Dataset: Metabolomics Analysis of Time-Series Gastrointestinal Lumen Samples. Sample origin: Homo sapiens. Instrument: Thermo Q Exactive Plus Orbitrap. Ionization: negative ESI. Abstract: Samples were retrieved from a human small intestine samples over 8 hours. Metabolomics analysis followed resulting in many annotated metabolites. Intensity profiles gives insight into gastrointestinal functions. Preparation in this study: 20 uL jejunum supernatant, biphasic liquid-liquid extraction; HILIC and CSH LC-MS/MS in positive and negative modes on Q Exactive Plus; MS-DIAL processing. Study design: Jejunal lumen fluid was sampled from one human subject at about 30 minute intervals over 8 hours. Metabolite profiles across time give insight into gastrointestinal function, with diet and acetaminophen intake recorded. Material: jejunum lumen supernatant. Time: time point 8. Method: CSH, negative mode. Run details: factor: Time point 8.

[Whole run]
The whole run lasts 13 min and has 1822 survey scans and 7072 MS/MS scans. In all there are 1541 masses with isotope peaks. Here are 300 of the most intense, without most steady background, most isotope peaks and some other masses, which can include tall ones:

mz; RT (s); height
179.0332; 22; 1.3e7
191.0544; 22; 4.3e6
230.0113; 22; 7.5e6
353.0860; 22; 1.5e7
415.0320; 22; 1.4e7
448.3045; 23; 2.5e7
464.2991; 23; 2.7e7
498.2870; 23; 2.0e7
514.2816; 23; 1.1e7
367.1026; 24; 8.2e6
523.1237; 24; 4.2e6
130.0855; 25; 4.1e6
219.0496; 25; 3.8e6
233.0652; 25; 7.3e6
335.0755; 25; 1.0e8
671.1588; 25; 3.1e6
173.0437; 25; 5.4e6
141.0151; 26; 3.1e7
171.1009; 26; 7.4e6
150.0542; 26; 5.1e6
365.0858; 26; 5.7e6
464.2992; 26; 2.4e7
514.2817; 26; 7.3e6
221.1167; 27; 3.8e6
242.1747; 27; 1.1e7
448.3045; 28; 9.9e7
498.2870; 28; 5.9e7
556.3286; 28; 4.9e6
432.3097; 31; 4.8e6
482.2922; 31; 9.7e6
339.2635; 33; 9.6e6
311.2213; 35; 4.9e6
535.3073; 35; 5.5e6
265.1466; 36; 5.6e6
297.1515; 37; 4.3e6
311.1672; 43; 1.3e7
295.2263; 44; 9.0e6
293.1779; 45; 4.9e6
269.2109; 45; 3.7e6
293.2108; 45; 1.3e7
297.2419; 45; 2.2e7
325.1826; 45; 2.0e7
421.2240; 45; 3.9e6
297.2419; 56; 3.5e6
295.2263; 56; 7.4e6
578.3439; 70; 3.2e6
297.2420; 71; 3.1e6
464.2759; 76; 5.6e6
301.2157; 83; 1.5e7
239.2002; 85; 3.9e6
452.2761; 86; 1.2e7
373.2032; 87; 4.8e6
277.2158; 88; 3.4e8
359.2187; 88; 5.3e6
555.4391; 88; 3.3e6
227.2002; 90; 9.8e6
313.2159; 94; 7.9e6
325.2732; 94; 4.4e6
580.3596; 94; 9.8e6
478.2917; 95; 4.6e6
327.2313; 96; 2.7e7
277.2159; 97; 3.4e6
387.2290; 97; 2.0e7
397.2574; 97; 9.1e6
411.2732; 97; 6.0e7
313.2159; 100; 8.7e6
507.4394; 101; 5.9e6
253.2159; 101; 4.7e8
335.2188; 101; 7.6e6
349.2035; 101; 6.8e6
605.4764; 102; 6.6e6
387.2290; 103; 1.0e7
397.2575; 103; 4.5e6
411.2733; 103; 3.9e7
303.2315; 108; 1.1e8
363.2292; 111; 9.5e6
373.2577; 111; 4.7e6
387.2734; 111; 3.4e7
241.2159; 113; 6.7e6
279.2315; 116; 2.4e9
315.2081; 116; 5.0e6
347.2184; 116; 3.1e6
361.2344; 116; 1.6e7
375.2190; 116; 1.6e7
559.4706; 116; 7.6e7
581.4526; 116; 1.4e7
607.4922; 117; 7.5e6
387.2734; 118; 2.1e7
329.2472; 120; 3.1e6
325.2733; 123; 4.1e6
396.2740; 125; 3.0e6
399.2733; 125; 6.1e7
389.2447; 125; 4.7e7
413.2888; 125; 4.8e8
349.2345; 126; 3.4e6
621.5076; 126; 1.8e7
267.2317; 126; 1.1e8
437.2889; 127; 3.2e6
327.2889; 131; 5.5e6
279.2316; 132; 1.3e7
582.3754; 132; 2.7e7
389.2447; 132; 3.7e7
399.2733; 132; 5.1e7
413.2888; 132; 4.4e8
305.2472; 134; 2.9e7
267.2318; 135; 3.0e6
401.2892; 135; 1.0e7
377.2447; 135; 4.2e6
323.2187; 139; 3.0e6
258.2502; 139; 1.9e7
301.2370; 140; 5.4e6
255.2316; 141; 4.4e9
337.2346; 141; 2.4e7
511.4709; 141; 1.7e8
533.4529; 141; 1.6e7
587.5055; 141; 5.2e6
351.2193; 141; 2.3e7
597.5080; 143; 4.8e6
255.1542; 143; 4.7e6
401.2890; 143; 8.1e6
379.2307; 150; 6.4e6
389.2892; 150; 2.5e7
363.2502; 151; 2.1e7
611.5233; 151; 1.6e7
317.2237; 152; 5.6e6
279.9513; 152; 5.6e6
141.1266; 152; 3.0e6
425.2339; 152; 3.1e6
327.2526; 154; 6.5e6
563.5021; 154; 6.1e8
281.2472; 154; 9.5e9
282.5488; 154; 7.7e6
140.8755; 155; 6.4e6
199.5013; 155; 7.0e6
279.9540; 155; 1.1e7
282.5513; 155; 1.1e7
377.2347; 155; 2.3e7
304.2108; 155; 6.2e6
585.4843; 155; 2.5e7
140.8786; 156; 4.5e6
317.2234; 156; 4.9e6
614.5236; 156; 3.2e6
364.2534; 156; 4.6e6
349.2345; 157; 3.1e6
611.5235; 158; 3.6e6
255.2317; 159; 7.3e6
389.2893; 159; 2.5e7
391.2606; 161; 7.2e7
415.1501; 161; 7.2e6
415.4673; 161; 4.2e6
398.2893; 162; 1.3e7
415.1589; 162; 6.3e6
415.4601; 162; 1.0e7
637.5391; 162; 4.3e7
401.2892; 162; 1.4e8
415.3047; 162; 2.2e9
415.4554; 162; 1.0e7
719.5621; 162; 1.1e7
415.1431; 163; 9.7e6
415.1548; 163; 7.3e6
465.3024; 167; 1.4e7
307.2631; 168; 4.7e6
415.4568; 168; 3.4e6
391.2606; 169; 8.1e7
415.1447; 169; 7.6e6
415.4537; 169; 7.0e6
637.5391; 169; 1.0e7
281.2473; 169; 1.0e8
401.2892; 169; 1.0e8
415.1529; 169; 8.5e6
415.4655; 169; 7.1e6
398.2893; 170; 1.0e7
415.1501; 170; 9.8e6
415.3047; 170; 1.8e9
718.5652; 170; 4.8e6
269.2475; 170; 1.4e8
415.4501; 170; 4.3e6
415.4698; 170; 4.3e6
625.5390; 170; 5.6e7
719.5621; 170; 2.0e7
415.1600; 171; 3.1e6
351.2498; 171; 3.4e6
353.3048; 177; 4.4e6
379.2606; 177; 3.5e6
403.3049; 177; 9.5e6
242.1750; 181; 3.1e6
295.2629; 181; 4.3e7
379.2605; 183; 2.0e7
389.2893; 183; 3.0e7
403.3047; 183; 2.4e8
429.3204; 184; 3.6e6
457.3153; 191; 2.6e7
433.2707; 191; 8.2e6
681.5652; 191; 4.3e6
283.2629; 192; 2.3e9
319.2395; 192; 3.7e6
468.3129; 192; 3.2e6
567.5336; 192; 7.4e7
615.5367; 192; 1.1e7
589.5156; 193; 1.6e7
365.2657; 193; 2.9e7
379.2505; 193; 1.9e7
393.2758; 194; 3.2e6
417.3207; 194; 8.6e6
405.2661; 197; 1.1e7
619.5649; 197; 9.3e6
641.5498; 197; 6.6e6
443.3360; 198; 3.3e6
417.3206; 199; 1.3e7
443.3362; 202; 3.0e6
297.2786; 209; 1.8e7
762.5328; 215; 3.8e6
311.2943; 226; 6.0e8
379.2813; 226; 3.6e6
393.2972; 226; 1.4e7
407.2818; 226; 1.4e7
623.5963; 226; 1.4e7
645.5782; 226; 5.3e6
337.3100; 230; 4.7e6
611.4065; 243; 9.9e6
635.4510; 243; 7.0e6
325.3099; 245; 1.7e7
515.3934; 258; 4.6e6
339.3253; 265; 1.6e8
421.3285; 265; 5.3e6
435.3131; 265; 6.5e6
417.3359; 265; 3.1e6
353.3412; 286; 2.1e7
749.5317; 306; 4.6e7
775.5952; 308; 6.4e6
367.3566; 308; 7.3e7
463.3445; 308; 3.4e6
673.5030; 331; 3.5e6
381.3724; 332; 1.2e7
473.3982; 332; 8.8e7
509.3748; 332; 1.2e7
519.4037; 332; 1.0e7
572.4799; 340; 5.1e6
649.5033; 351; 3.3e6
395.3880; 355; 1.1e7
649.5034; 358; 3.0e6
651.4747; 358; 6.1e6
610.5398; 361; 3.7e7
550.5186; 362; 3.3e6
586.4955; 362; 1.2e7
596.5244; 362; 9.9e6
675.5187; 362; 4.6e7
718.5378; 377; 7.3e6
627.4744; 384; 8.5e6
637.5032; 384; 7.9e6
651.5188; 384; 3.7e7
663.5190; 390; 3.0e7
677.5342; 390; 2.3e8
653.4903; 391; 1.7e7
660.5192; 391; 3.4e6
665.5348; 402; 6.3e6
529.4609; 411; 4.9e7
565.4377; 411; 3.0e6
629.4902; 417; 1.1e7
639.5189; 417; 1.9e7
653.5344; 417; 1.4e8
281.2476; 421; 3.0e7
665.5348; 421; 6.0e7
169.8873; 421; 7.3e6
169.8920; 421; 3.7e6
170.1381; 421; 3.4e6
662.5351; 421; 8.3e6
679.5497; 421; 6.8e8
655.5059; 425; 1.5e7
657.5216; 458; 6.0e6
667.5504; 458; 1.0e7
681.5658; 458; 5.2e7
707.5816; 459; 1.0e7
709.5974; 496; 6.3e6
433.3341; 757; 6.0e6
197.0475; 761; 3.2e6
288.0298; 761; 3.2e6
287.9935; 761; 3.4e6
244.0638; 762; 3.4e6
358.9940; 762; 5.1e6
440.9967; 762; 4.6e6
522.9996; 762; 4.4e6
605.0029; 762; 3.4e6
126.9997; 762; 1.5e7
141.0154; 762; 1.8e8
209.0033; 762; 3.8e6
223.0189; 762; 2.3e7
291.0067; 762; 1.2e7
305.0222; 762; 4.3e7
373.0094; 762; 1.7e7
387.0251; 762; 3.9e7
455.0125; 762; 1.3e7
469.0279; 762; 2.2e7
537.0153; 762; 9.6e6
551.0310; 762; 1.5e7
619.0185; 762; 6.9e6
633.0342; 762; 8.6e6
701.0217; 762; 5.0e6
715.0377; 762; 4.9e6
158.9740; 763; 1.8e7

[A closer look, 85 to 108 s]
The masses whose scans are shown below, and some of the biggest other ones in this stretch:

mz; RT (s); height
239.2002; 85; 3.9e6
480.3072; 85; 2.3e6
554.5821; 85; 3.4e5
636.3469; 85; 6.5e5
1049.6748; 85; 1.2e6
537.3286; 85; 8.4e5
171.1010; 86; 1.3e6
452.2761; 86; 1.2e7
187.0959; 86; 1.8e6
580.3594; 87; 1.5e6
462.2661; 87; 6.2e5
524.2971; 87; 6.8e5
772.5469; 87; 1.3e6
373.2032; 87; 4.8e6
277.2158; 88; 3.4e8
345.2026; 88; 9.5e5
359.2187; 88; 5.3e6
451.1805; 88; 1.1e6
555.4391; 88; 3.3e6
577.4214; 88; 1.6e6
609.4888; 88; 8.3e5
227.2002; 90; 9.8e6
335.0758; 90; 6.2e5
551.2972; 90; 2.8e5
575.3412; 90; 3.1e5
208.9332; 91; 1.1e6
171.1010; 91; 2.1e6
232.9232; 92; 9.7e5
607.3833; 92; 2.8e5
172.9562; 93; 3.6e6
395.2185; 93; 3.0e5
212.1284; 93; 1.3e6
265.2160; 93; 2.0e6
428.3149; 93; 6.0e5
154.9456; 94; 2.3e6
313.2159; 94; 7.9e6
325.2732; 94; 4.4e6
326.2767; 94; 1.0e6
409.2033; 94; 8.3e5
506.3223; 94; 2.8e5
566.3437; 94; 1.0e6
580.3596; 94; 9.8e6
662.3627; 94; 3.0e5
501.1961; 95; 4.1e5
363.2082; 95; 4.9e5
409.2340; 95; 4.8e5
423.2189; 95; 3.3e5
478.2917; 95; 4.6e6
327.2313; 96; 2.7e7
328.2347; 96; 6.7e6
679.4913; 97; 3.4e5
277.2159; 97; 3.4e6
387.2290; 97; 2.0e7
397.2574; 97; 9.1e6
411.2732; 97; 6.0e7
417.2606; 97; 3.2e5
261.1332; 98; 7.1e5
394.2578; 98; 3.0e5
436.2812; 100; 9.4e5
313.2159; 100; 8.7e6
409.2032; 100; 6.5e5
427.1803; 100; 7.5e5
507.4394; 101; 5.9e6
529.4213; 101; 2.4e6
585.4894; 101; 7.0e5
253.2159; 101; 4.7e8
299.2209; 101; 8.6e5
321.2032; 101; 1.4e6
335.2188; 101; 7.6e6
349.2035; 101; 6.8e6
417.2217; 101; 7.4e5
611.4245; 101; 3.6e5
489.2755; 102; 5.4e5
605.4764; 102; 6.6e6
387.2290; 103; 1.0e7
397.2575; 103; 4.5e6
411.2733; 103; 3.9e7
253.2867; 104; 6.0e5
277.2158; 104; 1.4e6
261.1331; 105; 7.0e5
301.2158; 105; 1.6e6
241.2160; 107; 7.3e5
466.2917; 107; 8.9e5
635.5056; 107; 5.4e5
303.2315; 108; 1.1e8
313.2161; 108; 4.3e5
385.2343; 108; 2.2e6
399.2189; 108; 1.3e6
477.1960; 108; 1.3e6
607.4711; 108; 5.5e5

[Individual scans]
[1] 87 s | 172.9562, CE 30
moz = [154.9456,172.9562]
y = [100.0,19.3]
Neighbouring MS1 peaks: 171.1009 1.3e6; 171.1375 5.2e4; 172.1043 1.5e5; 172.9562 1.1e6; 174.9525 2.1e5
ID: The ion is C7H3Cl2O-. Possibly formed in the source. Confidence 0.96.

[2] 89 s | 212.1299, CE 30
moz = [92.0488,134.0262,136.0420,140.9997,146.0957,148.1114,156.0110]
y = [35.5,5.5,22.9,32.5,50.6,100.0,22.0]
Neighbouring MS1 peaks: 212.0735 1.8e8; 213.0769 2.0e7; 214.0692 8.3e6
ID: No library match. Formula candidates: C11H18NO3-, score 0.45. The spectrum may be mixed.

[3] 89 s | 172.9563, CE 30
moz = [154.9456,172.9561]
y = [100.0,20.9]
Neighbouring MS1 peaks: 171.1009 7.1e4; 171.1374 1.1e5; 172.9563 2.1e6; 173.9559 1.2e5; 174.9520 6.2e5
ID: Ion formula probably C7H3Cl2O-. Possibly formed in the source. Confidence 0.85.

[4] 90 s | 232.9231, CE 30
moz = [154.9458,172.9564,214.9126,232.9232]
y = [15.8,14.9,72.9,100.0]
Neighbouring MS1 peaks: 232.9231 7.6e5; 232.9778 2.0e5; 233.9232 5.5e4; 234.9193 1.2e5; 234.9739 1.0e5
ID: Likely inorganic or metal-containing ion. Confidence 0.80.

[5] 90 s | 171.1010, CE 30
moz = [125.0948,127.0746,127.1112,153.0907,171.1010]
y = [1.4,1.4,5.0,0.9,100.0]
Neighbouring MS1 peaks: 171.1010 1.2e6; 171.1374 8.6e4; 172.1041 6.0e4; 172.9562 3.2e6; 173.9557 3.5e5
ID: The ion is C9H15O3-. Confidence 0.91.

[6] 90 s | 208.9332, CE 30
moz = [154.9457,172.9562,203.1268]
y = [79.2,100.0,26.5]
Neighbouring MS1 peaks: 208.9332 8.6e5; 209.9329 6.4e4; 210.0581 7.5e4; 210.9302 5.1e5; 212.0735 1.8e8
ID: Ion formula probably C7H4Cl3O-. This scan alone may not settle the call. Confidence 0.86.

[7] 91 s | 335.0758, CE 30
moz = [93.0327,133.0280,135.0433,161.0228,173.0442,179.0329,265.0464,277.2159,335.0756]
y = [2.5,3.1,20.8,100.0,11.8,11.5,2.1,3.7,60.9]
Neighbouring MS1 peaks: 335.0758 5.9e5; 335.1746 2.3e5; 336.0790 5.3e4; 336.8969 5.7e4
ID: Likely formula C16H16O8 ([M-H]-, ion C16H15O8-). Confidence 0.87. Class: Cinnamic acids and derivatives.
Candidates for C16H16O8 [M-H]-, with the chance of each:
3-Caffeoylquinic acid lactone, O=C(C=Cc1ccc(O)c(O)c1)OC1CC2(O)CC(OC2=O)C1O (10%)
4-Caffeoyl-1,5-quinide, O=C(C=Cc1ccc(O)c(O)c1)OC1C(O)CC2(O)CC1OC2=O (9%)
4-o-caffeoylshikimic acid, O=C(C=Cc1ccc(O)c(O)c1)OC1C(O)C=C(C(=O)O)CC1O (4%)
Dactylifric acid, O=C(C=Cc1ccc(O)c(O)c1)OC1C=C(C(=O)O)CC(O)C1O (4%)
O=C(C=Cc1ccc(O)c(O)c1)OC1CC2(O)CC(O)C1OC2=O (3%)
other (70%)

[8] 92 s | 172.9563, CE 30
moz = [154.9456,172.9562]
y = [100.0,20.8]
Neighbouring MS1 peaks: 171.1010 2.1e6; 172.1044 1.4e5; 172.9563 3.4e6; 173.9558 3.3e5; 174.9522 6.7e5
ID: Ion formula probably C7H3Cl2O-. Possibly formed in the source. Confidence 0.82.

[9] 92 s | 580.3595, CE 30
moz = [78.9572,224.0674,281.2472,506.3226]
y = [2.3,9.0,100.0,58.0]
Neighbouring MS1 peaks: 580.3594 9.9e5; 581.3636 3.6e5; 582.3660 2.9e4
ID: A weak lead: LPC 18:1, C26H52NO7P, [M+CH3COO]-. Confidence 0.56.

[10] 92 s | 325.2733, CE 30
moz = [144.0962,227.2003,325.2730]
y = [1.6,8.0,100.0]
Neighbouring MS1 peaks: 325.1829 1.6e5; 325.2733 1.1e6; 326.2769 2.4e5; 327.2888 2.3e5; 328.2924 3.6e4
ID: The ion is C20H37O3-. This scan alone may not settle the call. Confidence 0.93.

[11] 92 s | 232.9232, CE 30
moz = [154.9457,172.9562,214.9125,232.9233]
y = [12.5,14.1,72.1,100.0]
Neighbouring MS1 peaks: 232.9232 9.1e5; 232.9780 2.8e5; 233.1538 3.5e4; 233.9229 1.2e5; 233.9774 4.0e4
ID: Likely inorganic or metal-containing ion. Confidence 0.80.

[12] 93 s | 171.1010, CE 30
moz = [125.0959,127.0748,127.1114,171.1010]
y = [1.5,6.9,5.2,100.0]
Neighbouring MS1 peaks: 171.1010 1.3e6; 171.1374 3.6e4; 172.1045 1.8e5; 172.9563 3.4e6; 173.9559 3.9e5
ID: Ion formula probably C9H15O3-. Confidence 0.77.

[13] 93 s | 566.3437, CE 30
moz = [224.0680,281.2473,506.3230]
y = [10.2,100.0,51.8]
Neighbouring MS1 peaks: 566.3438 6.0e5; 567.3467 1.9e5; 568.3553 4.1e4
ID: Appears at about the same time as scan 9, and the two masses fit one molecule, C26H52NO7P, as [M+CH3COO]- there and [M+HCOO]- here. [M+HCOO]- of LPC 18:1, C26H52NO7P (rule-based lipid annotation).

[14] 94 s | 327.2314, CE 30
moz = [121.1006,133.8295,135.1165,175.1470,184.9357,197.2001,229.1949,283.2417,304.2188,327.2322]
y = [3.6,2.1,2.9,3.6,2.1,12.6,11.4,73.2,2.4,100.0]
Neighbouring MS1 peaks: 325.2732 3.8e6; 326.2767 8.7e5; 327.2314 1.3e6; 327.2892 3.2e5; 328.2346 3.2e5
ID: [M-H]- of FA 22:6, C22H32O2. Confidence 0.94.

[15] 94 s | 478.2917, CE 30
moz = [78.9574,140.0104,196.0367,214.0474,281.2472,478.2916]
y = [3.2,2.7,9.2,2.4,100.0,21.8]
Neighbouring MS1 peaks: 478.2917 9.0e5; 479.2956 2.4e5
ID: [M-H]- of LPE 18:1, C23H46NO7P (rule-based lipid annotation). The chain is known only by its carbons and double bonds.

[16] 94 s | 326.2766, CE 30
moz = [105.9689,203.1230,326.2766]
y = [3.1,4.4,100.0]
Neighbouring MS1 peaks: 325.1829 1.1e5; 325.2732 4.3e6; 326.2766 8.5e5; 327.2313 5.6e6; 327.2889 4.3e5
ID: Ion formula probably C20H37O3-. What was isolated is the M+1 isotope of that ion.

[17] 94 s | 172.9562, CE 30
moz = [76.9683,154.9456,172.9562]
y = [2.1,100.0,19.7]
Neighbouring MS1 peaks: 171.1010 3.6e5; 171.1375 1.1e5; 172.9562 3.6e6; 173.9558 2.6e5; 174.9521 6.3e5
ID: Ion formula probably C7H3Cl2O-. Possibly formed in the source. Confidence 0.85.

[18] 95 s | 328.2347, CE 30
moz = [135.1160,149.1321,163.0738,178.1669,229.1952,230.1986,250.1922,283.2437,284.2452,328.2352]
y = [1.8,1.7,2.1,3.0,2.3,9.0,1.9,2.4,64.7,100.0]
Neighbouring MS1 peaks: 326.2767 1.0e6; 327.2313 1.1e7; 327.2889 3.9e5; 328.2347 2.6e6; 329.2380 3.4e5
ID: The ion is C22H31O2-. What was isolated is the M+1 isotope of that ion.

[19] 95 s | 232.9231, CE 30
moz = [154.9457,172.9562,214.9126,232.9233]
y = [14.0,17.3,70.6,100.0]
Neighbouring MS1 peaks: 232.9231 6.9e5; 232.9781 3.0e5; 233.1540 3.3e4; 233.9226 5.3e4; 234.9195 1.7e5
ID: Likely inorganic or metal-containing ion. Confidence 0.80.

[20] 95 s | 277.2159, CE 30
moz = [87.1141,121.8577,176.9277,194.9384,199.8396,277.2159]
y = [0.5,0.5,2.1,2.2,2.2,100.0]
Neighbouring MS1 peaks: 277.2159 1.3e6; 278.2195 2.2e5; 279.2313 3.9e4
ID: Ion formula probably C18H29O2-.

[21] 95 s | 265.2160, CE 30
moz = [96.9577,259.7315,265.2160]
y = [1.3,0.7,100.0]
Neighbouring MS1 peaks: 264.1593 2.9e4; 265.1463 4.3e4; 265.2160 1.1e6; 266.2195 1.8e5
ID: Ion formula probably C17H29O2-. This scan alone may not settle the call.

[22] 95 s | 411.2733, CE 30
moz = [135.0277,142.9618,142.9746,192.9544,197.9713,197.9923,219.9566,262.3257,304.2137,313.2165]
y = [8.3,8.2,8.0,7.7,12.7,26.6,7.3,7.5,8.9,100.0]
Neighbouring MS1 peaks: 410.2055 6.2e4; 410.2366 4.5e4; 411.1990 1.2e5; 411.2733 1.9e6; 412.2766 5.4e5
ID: The ion is C23H39O6-. This scan alone may not settle the call. Confidence 0.95.

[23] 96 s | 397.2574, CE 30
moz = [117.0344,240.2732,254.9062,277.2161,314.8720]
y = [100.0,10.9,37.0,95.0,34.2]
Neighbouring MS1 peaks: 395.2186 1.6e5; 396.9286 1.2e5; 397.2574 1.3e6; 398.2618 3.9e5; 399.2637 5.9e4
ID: Elutes with scan 22, and the two masses fit one molecule, C21H36O4, as [M+CH3COO]- there and [M+HCOO]- here. That would make the ion C22H37O6-.

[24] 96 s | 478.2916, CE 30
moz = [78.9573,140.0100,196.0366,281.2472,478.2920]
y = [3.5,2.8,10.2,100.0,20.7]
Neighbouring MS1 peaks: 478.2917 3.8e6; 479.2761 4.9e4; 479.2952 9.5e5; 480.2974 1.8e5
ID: lysophosphatidylethanolamine; LPE 18:1; C23H46NO7P; [M-H]-.

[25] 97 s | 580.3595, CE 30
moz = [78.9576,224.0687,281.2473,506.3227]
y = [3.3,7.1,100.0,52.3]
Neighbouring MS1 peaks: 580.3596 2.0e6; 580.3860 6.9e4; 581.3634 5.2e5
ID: Appears at about the same time as scan 13, and the two masses fit one molecule, C26H52NO7P, as [M+HCOO]- there and [M+CH3COO]- here. A weak lead: LPC 18:1, C26H52NO7P, [M+CH3COO]-. Confidence 0.57.

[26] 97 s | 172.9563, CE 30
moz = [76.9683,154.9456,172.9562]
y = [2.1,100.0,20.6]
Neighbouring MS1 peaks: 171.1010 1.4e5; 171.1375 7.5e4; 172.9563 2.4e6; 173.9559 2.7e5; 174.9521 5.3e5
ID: The ion is C7H3Cl2O-. Possibly formed in the source. Confidence 0.97.

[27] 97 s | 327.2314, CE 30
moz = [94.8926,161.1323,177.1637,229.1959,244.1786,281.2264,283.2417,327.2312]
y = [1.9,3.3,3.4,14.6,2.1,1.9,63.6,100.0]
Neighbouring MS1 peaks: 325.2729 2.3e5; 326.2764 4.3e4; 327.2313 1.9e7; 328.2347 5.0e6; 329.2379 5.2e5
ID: A weak lead: FA 22:6, C22H32O2, [M-H]-. Confidence 0.51.

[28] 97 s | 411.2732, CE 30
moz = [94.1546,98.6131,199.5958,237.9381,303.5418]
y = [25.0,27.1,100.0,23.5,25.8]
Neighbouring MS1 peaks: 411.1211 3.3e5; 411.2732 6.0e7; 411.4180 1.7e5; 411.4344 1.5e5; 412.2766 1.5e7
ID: Ion formula probably C23H39O6-. This scan alone may not settle the call. Some main peaks are unassigned, so the spectrum may be mixed.

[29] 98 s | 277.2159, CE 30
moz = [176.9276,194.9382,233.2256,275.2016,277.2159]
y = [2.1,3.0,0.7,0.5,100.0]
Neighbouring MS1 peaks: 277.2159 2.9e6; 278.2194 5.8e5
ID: Ion formula probably C18H29O2-.

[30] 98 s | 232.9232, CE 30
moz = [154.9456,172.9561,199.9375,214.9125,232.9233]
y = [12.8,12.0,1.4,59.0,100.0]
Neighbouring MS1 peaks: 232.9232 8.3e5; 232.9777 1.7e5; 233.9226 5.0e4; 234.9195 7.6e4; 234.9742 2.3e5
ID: Likely inorganic or metal-containing ion. Confidence 0.80.

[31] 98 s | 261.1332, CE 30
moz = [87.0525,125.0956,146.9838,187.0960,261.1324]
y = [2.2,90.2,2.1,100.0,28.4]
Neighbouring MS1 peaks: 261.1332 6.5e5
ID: The ion is C12H21O6-. Confidence 0.99.

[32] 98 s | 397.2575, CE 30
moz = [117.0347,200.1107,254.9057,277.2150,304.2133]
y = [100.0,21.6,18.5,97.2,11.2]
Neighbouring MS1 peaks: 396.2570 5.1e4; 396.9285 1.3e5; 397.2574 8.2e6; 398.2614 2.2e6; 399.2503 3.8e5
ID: Appears at about the same time as scan 22, and the two masses fit one molecule, C21H36O4, as [M+CH3COO]- there and [M+HCOO]- here. That would make the ion C22H37O6-.

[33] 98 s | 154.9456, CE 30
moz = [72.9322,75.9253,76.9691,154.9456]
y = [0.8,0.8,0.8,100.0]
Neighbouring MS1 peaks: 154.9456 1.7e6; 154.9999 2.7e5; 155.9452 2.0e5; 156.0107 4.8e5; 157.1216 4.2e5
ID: Ion formula probably C7HCl2-. Possibly formed in the source.

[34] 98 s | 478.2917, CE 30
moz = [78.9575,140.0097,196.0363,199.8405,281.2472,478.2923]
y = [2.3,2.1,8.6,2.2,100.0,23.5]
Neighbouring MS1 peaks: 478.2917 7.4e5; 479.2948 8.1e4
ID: Level 3: LPE 18:1 | C23H46NO7P | [M-H]-. Double-bond position and branching are not determined.

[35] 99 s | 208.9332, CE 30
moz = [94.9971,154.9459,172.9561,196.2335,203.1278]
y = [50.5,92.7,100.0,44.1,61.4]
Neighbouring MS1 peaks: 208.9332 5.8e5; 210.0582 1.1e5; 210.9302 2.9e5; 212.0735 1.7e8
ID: Ion formula probably C7H4Cl3O-. Confidence 0.82.

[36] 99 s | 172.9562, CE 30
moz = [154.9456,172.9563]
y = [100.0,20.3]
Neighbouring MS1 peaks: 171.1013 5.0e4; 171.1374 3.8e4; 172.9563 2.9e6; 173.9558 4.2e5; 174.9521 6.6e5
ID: The ion is C7H3Cl2O-. Possibly formed in the source. Confidence 0.97.

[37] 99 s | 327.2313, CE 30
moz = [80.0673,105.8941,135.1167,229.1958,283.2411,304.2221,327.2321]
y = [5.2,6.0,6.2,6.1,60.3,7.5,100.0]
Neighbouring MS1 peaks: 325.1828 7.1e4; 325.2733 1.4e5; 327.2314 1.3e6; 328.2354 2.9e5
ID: [M-H]- of FA 22:6, C22H32O2. Confidence 0.94.

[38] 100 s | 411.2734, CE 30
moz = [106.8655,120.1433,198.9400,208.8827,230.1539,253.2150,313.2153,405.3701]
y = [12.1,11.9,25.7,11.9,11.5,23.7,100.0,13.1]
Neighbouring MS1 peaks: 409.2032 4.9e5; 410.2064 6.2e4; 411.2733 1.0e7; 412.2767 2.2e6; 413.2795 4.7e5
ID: Elutes with scan 32, and the two masses fit one molecule, C21H36O4, as [M+HCOO]- there and [M+CH3COO]- here. That would make the ion C23H39O6-.

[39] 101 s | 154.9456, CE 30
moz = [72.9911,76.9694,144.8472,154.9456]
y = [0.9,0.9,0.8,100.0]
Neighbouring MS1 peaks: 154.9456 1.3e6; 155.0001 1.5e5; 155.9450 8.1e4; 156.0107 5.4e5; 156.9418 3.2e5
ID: Likely inorganic or metal-containing ion. Confidence 0.80.

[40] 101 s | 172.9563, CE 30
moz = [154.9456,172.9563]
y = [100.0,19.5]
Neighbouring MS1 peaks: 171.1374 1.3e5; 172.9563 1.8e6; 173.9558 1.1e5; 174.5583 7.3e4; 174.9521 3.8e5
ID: The ion is C7H3Cl2O-. Possibly formed in the source. Confidence 0.97.

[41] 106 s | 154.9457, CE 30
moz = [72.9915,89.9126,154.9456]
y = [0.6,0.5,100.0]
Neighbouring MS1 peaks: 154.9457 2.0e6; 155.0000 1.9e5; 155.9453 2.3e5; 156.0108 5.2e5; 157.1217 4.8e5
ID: Likely inorganic or metal-containing ion. This scan alone may not settle the call. Confidence 0.78.

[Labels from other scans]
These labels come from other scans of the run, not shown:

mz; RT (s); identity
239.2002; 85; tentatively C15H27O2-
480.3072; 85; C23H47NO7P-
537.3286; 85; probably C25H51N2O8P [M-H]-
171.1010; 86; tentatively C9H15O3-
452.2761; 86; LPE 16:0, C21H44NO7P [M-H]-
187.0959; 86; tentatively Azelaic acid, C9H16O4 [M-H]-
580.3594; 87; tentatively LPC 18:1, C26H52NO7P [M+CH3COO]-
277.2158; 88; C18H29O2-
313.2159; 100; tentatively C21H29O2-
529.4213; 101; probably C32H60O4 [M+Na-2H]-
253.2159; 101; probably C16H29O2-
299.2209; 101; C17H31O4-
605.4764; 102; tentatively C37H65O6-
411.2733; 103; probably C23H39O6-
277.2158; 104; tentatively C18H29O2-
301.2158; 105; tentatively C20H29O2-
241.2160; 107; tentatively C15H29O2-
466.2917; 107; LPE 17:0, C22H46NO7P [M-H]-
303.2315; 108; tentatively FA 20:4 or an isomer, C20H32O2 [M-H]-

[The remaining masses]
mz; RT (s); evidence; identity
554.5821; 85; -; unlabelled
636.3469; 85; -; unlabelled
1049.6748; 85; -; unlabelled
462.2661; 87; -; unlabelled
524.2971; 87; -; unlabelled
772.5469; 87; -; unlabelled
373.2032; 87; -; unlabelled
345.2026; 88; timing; probably [M-H+HCOONa]- of the molecule that gives 277.2158 (C18H30O2)
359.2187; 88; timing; probably [M-H+CH3COONa]- of the molecule that gives 277.2158 (C18H30O2)
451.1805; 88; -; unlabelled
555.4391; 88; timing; probably [2M-H]- of the molecule that gives 277.2158 (C18H30O2)
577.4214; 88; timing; probably [2M+Na-2H]- of the molecule that gives 277.2158 (C18H30O2)
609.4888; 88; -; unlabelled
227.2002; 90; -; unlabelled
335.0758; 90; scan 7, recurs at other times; probably C16H16O8 [M-H]- (perhaps background, or a peak's tail)
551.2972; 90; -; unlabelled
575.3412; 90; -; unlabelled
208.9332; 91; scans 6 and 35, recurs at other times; tentatively C7H4Cl3O- (perhaps background, or a peak's tail)
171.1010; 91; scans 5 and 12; C9H15O3-
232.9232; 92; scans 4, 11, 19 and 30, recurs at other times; probably an inorganic or metal-containing ion (perhaps background, or a peak's tail)
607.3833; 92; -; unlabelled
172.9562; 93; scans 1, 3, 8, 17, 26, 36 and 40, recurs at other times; probably C7H3Cl2O- (perhaps background, or a peak's tail)
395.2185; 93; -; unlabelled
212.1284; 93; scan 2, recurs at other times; unlabelled (perhaps background, or a peak's tail)
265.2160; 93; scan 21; tentatively C17H29O2-
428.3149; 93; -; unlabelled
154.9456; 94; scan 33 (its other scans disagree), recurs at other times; tentatively C7HCl2- (perhaps background, or a peak's tail)
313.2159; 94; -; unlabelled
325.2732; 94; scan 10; probably C20H37O3-
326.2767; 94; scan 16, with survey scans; probably an isotope peak of 325.2732
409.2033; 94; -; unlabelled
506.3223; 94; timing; probably an in-source fragment of the molecule that gives 566.3437 (LPC 18:1)
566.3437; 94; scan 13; LPC 18:1, C26H52NO7P [M+HCOO]-
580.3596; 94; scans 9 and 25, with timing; probably [M+CH3COO]- of the molecule that gives 566.3437 (LPC 18:1)
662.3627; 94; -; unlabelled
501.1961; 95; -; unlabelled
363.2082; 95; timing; probably [M+Cl]- of the molecule that gives 327.2313 (FA 22:6)
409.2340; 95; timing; probably [M-H+CH3COONa]- of the molecule that gives 327.2313 (FA 22:6)
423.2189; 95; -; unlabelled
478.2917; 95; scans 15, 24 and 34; LPE 18:1, C23H46NO7P [M-H]-
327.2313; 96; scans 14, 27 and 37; FA 22:6, C22H32O2 [M-H]-
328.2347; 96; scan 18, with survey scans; probably an isotope peak of 327.2313
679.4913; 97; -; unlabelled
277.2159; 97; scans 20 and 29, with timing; C18H29O2-, probably an in-source fragment of the molecule that gives 397.2574 (C21H36O4)
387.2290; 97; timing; probably [M+Cl]- of the molecule that gives 397.2574 (C21H36O4)
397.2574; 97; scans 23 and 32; probably C21H36O4 [M+HCOO]-
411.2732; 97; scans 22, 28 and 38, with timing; probably [M+CH3COO]- of the molecule that gives 397.2574 (C21H36O4)
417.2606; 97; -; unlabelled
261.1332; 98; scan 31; C12H21O6-
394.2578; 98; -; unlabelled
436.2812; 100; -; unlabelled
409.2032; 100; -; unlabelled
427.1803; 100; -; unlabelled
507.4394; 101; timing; probably [M-H]- of the molecule that gives 529.4213 (C32H60O4)
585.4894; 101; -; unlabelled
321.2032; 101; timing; probably [M-H+HCOONa]- of the molecule that gives 253.2159 (C16H30O2)
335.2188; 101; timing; probably [M-H+CH3COONa]- of the molecule that gives 253.2159 (C16H30O2)
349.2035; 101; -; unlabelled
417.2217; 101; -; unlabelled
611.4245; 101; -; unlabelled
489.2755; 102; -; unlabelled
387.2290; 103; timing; probably [M+Cl]- of the molecule that gives 411.2733 (C21H36O4)
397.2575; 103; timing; probably [M+HCOO]- of the molecule that gives 411.2733 (C21H36O4)
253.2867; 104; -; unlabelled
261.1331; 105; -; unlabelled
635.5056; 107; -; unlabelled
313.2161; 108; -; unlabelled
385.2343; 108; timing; probably [M-H+CH3COONa]- of the molecule that gives 303.2315 (tentatively FA 20:4 or an isomer)
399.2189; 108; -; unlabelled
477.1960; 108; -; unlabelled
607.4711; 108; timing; probably [2M-H]- of the molecule that gives 303.2315 (tentatively FA 20:4 or an isomer)

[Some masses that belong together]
- At 88 s, 5 masses probably come from one molecule, C18H30O2: 277.2158 [M-H]-, 345.2026 [M-H+HCOONa]-, 359.2187 [M-H+CH3COONa]-, 555.4391 [2M-H]- and 577.4214 [2M+Na-2H]-.
- At 94 s, 3 masses probably come from one molecule, LPC 18:1 (C26H52NO7P): 566.3437 [M+HCOO]-, 580.3596 [M+CH3COO]- and 506.3223 fragment.
- At 96 s, 3 masses probably come from one molecule, FA 22:6 (C22H32O2): 327.2313 [M-H]-, 363.2082 [M+Cl]- and 409.2340 [M-H+CH3COONa]-.
- At 97 s, 4 masses probably come from one molecule, C21H36O4: 397.2574 [M+HCOO]-, 411.2732 [M+CH3COO]-, 387.2290 [M+Cl]- and 277.2159 fragment.
- At 101 s, 2 masses probably come from one molecule, C32H60O4: 529.4213 [M+Na-2H]- and 507.4394 [M-H]-.
- At 101 s, 3 masses probably come from one molecule, C16H30O2: 253.2159 [M-H]-, 321.2032 [M-H+HCOONa]- and 335.2188 [M-H+CH3COONa]-.
- At 103 s, 3 masses probably come from one molecule, C21H36O4: 411.2733 [M+CH3COO]-, 397.2575 [M+HCOO]- and 387.2290 [M+Cl]-.
- At 108 s, 3 masses probably come from one molecule, tentatively FA 20:4 or an isomer (C20H32O2): 303.2315 [M-H]-, 385.2343 [M-H+CH3COONa]- and 607.4711 [2M-H]-.